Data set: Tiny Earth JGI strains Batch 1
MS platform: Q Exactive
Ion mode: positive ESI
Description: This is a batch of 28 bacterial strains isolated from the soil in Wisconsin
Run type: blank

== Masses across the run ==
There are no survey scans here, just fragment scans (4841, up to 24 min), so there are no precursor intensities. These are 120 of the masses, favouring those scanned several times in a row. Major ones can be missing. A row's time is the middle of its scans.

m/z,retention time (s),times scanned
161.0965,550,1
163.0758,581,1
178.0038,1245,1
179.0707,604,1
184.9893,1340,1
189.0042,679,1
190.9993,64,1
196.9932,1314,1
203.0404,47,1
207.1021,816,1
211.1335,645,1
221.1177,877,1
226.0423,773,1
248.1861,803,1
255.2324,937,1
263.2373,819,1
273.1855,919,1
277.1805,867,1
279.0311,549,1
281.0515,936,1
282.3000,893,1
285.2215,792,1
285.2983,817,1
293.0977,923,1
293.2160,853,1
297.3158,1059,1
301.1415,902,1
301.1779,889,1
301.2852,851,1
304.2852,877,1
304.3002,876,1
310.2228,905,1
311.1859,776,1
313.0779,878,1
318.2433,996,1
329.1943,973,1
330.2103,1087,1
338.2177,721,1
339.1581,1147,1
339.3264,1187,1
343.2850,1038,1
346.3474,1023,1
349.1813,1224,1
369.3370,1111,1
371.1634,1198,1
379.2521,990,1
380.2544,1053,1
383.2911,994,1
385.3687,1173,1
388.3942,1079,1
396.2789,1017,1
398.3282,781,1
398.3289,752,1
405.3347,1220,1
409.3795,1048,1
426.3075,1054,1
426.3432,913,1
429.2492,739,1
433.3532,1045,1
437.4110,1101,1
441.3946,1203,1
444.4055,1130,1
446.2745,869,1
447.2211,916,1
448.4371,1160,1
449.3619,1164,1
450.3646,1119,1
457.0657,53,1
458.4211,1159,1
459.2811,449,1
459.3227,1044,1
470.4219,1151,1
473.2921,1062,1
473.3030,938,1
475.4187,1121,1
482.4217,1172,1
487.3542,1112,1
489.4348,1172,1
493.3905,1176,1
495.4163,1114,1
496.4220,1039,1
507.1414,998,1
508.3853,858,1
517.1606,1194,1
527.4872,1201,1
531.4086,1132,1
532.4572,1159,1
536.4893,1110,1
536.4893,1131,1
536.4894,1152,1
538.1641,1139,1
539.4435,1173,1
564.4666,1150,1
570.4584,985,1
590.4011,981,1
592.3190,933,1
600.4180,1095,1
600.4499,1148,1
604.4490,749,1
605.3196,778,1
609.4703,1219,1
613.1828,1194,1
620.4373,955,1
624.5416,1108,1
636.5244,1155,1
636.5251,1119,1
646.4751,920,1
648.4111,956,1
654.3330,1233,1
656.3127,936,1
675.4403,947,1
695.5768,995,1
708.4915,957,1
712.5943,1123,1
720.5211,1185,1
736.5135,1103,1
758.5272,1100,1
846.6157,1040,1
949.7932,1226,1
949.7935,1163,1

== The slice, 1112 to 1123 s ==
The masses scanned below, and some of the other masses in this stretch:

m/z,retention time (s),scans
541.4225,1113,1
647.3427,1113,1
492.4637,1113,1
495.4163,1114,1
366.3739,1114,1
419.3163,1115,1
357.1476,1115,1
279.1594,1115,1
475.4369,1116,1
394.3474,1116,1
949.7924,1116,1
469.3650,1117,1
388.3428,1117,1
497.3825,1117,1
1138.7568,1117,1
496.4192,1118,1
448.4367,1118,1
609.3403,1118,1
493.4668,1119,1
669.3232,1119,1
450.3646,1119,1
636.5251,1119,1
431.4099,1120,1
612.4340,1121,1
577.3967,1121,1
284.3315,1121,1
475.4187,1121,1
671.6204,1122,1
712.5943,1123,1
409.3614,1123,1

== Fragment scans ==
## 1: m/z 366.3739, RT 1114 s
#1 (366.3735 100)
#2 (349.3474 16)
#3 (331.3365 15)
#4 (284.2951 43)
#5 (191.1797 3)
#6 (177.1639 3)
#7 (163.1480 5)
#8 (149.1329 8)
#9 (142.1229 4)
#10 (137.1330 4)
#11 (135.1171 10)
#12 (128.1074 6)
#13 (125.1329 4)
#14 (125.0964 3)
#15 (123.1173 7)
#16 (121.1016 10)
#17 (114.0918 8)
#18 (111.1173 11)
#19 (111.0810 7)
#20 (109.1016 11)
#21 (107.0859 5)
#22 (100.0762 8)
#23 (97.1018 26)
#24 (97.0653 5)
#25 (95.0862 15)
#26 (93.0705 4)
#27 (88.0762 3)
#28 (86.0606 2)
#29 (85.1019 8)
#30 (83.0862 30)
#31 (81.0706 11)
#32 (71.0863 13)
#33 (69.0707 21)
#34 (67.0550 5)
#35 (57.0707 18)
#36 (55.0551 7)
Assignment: A weak lead: FA 24:1 amide, C24H47NO, [M+H]+. (p = 0.55).
Assigned peaks: 366.3735 C24H48NO+ (precursor); 349.3474 C24H45O+; 331.3365 C24H43+; 284.2951 C18H38NO+; 191.1797 C14H23+; 177.1639 C13H21+; 163.1480 C12H19+; 149.1329 C11H17+; 142.1229 C8H16NO+; 137.1330 C10H17+; 135.1171 C10H15+; 128.1074 C7H14NO+; 125.1329 C9H17+; 125.0964 C8H13O+; 123.1173 C9H15+; 121.1016 C9H13+; 114.0918 C6H12NO+; 111.1173 C8H15+; 111.0810 C7H11O+; 109.1016 C8H13+; 107.0859 C8H11+; 100.0762 C5H10NO+; 97.1018 C7H13+; 97.0653 C6H9O+; 95.0862 C7H11+; 93.0705 C7H9+; 88.0762 C4H10NO+; 85.1019 C6H13+; 83.0862 C6H11+; 81.0706 C6H9+; 71.0863 C5H11+; 69.0707 C5H9+; 67.0550 C5H7+; 57.0707 C4H9+; 55.0551 C4H7+

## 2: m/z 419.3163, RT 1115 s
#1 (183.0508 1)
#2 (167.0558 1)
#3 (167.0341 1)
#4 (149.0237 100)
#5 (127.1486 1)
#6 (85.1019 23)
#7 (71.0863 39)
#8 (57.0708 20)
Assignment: Precursor ion composition C26H43O4+; no structure assigned.
Assigned peaks: 149.0237 C8H5O3+; 85.1019 C6H13+; 71.0863 C5H11+; 57.0708 C4H9+

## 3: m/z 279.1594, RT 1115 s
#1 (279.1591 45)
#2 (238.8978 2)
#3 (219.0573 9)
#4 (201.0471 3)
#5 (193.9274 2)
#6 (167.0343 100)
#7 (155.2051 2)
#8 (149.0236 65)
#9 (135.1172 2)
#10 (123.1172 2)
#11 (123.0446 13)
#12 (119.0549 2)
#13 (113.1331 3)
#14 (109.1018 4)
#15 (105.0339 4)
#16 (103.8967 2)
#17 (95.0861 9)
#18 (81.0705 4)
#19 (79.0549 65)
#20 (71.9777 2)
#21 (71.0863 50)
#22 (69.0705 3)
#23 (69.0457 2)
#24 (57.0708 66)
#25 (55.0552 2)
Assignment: C16H23O4+; most likely C16H22O4 as [M+H]+. No structure assigned. (p = 0.98). Class: Benzene and substituted derivatives.
Assigned peaks: 279.1591 C16H23O4+ (precursor); 167.0343 C8H7O4+; 149.0236 C8H5O3+; 123.0446 C7H7O2+; 95.0861 C7H11+; 79.0549 C6H7+; 71.0863 C5H11+; 57.0708 C4H9+
Structure candidates for C16H22O4 [M+H]+, most likely first: Mono(2-ethylhexyl) terephthalate, CCCCC(CC)COC(=O)c1ccc(C(=O)O)cc1, p=17%; 4-octoxycarbonylbenzoic acid, CCCCCCCCOC(=O)c1ccc(C(=O)O)cc1, p=3%; 3-(2-ethylhexoxycarbonyl)benzoic acid, CCCCC(CC)COC(=O)c1cccc(C(=O)O)c1, p=3%; other, p=77%

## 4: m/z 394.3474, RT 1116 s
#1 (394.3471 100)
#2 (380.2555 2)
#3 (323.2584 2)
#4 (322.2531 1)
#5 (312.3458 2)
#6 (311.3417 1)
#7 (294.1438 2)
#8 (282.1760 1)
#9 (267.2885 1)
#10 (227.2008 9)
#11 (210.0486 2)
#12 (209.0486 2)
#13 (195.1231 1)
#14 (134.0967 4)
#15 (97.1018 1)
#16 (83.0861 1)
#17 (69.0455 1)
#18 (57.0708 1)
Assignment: Tentative composition C28H44N+. This spectrum alone may not be enough to confirm it.

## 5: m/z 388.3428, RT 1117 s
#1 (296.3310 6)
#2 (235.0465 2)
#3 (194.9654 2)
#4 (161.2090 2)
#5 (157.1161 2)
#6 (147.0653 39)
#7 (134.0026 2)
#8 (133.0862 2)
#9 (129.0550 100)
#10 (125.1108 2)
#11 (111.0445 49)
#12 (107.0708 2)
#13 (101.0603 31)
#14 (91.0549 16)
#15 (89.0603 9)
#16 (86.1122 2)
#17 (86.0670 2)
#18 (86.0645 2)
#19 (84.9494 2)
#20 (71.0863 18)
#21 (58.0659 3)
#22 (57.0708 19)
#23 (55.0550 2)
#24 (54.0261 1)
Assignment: Best structure, with high confidence: Di(2-ethylhexyl) adipate, CCCCC(CC)COC(=O)CCCCC(=O)OCC(CC)CCCC (C22H42O4, [M+NH4]+). (p = 0.91). Class: Fatty Acyls.
Assigned peaks: 147.0653 C6H11O4+; 129.0550 C6H9O3+; 111.0445 C6H7O2+; 101.0603 C5H9O2+; 91.0549 C7H7+; 71.0863 C5H11+; 57.0708 C4H9+
Structure candidates for C22H42O4 [M+NH4]+, most likely first: Di(2-ethylhexyl) adipate, CCCCC(CC)COC(=O)CCCCC(=O)OCC(CC)CCCC, p=91%; other, p=9%

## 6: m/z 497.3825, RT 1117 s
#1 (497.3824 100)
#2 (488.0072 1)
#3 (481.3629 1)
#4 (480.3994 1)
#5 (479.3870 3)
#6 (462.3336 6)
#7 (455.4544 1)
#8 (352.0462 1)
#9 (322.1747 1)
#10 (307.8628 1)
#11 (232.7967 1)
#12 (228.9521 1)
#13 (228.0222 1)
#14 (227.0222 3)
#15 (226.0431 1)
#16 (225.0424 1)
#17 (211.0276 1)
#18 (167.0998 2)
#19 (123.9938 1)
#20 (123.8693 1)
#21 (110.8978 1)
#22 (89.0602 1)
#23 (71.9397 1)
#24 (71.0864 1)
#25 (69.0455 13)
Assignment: By mass alone: 89.0602 C4H9O2+, 71.0864 C5H11+, 69.0455 C3H5N2+. No confident formula. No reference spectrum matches.

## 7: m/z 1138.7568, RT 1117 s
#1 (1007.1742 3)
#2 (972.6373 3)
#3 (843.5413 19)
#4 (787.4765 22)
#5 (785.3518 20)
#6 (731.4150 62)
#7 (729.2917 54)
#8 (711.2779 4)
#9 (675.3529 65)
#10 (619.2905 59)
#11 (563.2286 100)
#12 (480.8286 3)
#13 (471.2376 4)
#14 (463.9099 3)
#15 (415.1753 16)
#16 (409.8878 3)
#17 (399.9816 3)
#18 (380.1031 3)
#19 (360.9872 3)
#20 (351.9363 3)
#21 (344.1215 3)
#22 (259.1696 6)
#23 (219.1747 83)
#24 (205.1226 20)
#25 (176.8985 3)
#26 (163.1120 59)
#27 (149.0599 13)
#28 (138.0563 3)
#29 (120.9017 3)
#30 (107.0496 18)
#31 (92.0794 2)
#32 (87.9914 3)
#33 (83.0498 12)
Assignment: By mass alone: 107.0496 C7H7O+, 83.0498 C5H7O+. No confident formula. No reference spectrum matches.

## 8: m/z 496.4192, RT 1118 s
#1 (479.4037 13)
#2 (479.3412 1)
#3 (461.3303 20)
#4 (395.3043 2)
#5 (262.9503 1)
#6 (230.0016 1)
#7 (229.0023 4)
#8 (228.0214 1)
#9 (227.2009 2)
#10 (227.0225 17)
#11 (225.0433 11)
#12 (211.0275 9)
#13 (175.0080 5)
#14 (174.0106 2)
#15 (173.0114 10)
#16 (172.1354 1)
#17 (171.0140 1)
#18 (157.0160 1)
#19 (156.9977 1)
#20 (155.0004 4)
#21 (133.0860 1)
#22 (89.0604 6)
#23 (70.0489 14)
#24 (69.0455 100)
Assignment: By mass alone: 89.0604 C4H9O2+, 69.0455 C3H5N2+. No confident formula. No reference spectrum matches.

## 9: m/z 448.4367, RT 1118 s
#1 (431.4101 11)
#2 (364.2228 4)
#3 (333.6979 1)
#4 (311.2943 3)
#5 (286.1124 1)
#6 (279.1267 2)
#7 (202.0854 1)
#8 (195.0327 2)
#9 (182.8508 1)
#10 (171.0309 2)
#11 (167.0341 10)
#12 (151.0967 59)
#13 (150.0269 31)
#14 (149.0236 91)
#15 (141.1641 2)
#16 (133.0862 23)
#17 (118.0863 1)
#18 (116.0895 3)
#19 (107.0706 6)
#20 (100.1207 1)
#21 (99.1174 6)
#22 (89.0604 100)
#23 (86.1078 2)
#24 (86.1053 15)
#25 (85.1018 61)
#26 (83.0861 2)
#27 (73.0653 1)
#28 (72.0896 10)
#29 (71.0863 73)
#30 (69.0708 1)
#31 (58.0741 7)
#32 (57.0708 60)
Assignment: Ion formula C26H58NO4+; adduct and structure open. Another ion of the same compound would help confirm this. (p = 0.91).
Assigned peaks: 431.4101 C26H55O4+; 151.0967 C6H15O4+; 107.0706 C4H11O3+; 99.1174 C7H15+; 85.1018 C6H13+; 71.0863 C5H11+; 57.0708 C4H9+

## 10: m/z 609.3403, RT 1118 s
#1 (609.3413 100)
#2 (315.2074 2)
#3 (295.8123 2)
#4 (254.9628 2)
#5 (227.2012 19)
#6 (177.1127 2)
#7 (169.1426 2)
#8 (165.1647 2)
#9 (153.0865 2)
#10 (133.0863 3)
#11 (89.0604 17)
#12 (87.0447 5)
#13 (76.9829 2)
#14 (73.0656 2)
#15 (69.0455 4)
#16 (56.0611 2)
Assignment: By mass alone: 165.1647 C12H21+, 133.0863 C6H13O3+, 89.0604 C4H9O2+, 87.0447 C4H7O2+, 73.0656 C4H9O+, 69.0455 C3H5N2+. No confident formula. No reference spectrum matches.

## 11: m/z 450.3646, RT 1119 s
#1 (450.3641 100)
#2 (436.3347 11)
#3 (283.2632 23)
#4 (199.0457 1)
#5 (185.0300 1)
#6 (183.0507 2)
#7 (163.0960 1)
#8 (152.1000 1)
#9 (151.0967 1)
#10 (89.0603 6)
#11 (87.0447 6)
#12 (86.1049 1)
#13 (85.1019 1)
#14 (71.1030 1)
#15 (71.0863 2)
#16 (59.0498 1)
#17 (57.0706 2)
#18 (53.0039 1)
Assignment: By mass alone: 89.0603 C4H9O2+, 87.0447 C4H7O2+, 85.1019 C6H13+, 71.0863 C5H11+, 59.0498 C3H7O+, 57.0706 C4H9+. No confident formula. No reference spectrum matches.

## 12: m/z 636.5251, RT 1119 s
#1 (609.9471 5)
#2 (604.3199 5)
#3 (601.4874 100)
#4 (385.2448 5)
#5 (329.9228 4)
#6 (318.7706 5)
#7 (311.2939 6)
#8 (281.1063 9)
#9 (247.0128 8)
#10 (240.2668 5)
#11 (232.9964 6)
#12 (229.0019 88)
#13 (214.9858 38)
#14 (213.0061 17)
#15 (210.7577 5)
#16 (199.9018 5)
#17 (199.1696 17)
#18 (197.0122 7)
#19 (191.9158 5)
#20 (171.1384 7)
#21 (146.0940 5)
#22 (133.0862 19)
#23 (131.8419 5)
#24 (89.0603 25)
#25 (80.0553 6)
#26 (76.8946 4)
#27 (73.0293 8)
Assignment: By mass alone: 133.0862 C6H13O3+, 89.0603 C4H9O2+, 73.0293 C3H5O2+. No confident formula. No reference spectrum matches.

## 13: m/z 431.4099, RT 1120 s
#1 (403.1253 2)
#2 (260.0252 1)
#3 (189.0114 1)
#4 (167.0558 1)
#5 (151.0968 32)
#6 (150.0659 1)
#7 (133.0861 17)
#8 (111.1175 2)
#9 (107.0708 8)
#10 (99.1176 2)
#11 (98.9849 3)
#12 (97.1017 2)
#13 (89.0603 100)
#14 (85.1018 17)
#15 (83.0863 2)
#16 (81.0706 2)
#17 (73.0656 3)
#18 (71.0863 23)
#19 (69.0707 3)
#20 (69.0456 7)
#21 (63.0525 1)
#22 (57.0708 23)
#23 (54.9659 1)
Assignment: [M+H]+ of C26H54O4; a weak lead is 2-[2-(2-icosoxyethoxy)ethoxy]ethanol, CCCCCCCCCCCCCCCCCCCCOCCOCCOCCO or something close to it. (p = 0.66). Class: Organooxygen compounds.
Assigned peaks: 151.0968 C6H15O4+; 107.0708 C4H11O3+; 85.1018 C6H13+; 71.0863 C5H11+; 57.0708 C4H9+

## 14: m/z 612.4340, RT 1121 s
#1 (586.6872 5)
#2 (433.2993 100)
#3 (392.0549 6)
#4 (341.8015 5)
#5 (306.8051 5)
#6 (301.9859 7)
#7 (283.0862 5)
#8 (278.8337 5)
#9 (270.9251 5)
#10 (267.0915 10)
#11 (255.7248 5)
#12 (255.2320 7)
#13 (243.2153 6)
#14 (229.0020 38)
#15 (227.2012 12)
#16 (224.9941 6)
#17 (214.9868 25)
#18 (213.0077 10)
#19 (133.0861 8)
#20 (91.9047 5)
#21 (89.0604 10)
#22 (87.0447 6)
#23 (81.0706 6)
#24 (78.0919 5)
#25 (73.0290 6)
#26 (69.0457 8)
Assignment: By mass alone: 89.0604 C4H9O2+, 87.0447 C4H7O2+, 81.0706 C6H9+, 73.0290 C3H5O2+. No confident formula. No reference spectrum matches.

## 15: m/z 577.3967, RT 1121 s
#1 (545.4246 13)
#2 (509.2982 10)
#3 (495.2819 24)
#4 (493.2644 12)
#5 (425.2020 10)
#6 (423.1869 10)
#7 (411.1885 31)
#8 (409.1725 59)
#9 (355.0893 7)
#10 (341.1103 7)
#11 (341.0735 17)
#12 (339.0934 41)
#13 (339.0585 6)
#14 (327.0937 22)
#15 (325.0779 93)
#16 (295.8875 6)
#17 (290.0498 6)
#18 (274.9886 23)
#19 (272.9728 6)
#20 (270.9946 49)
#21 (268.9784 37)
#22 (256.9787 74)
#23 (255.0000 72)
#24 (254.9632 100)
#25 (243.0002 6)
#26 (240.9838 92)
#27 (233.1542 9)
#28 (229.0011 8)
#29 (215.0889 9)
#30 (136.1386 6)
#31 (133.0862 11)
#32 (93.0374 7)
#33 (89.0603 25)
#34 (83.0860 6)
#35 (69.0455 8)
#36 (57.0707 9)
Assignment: By mass alone: 133.0862 C6H13O3+, 89.0603 C4H9O2+, 83.0860 C6H11+, 69.0455 C3H5N2+, 57.0707 C4H9+. No confident formula. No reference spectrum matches.

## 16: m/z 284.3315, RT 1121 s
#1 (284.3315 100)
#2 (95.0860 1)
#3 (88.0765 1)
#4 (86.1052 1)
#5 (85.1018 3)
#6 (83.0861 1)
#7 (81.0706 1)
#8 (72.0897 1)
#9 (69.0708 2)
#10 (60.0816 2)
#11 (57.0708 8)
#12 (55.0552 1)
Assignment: Ion formula C19H42N+; adduct and structure open. (p = 1.00). Class: Organonitrogen compounds.
Assigned peaks: 284.3315 C19H42N+ (precursor); 85.1018 C6H13+; 83.0861 C6H11+; 69.0708 C5H9+; 60.0816 C3H10N+; 57.0708 C4H9+; 55.0552 C4H7+

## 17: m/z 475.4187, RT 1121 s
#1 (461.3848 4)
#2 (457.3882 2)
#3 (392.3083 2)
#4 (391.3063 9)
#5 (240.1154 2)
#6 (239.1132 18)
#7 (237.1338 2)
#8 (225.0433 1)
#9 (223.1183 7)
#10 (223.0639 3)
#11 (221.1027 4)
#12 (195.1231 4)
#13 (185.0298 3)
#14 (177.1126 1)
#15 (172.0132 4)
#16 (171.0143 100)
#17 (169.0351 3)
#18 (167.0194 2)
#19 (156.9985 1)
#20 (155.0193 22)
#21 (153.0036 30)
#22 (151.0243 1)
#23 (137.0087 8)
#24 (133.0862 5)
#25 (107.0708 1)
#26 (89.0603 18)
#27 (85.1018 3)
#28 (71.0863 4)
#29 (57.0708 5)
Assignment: By mass alone: 133.0862 C6H13O3+, 89.0603 C4H9O2+. No confident formula. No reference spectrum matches.

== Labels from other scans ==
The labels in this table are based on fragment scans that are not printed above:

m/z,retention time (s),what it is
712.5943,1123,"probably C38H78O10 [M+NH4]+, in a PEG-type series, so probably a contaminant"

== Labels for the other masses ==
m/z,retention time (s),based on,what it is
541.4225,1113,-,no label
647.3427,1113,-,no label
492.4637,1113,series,"likely a PEG-type polymer or detergent, one of a series 44.026 Da apart in neutral mass"
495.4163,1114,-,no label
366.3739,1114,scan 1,"tentatively FA 24:1 amide, C24H47NO [M+H]+, usually a lab contaminant"
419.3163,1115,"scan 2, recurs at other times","C26H43O4+ (perhaps background, or a peak's tail)"
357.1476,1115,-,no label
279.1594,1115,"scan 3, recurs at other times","probably C16H22O4 [M+H]+ (perhaps background, or a peak's tail)"
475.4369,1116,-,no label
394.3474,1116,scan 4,tentatively C28H44N+
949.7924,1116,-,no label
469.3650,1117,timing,"probably [M+K]+ of the molecule that gives 431.4099 (tentatively 2-[2-(2-icosoxyethoxy)ethoxy]ethanol or an isomer), usually a lab contaminant"
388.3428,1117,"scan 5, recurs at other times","Di(2-ethylhexyl) adipate, C22H42O4 [M+NH4]+, usually a lab contaminant (perhaps background, or a peak's tail)"
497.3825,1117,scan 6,no label
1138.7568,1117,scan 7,no label
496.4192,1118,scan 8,no label
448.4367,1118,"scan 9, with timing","probably [M+NH4]+ of the molecule that gives 431.4099 (tentatively 2-[2-(2-icosoxyethoxy)ethoxy]ethanol or an isomer), usually a lab contaminant"
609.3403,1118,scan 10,no label
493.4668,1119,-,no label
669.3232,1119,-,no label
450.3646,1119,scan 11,no label
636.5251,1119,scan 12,no label
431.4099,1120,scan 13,"tentatively 2-[2-(2-icosoxyethoxy)ethoxy]ethanol or an isomer, C26H54O4 [M+H]+, usually a lab contaminant"
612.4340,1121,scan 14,no label
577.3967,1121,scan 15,no label
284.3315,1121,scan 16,C19H42N+
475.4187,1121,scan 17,no label
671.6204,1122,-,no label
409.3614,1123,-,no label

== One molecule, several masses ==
- At 1120 s, 3 masses probably come from one molecule, tentatively 2-[2-(2-icosoxyethoxy)ethoxy]ethanol or an isomer (C26H54O4), usually a lab contaminant: 431.4099 [M+H]+, 448.4367 [M+NH4]+ and 469.3650 [M+K]+.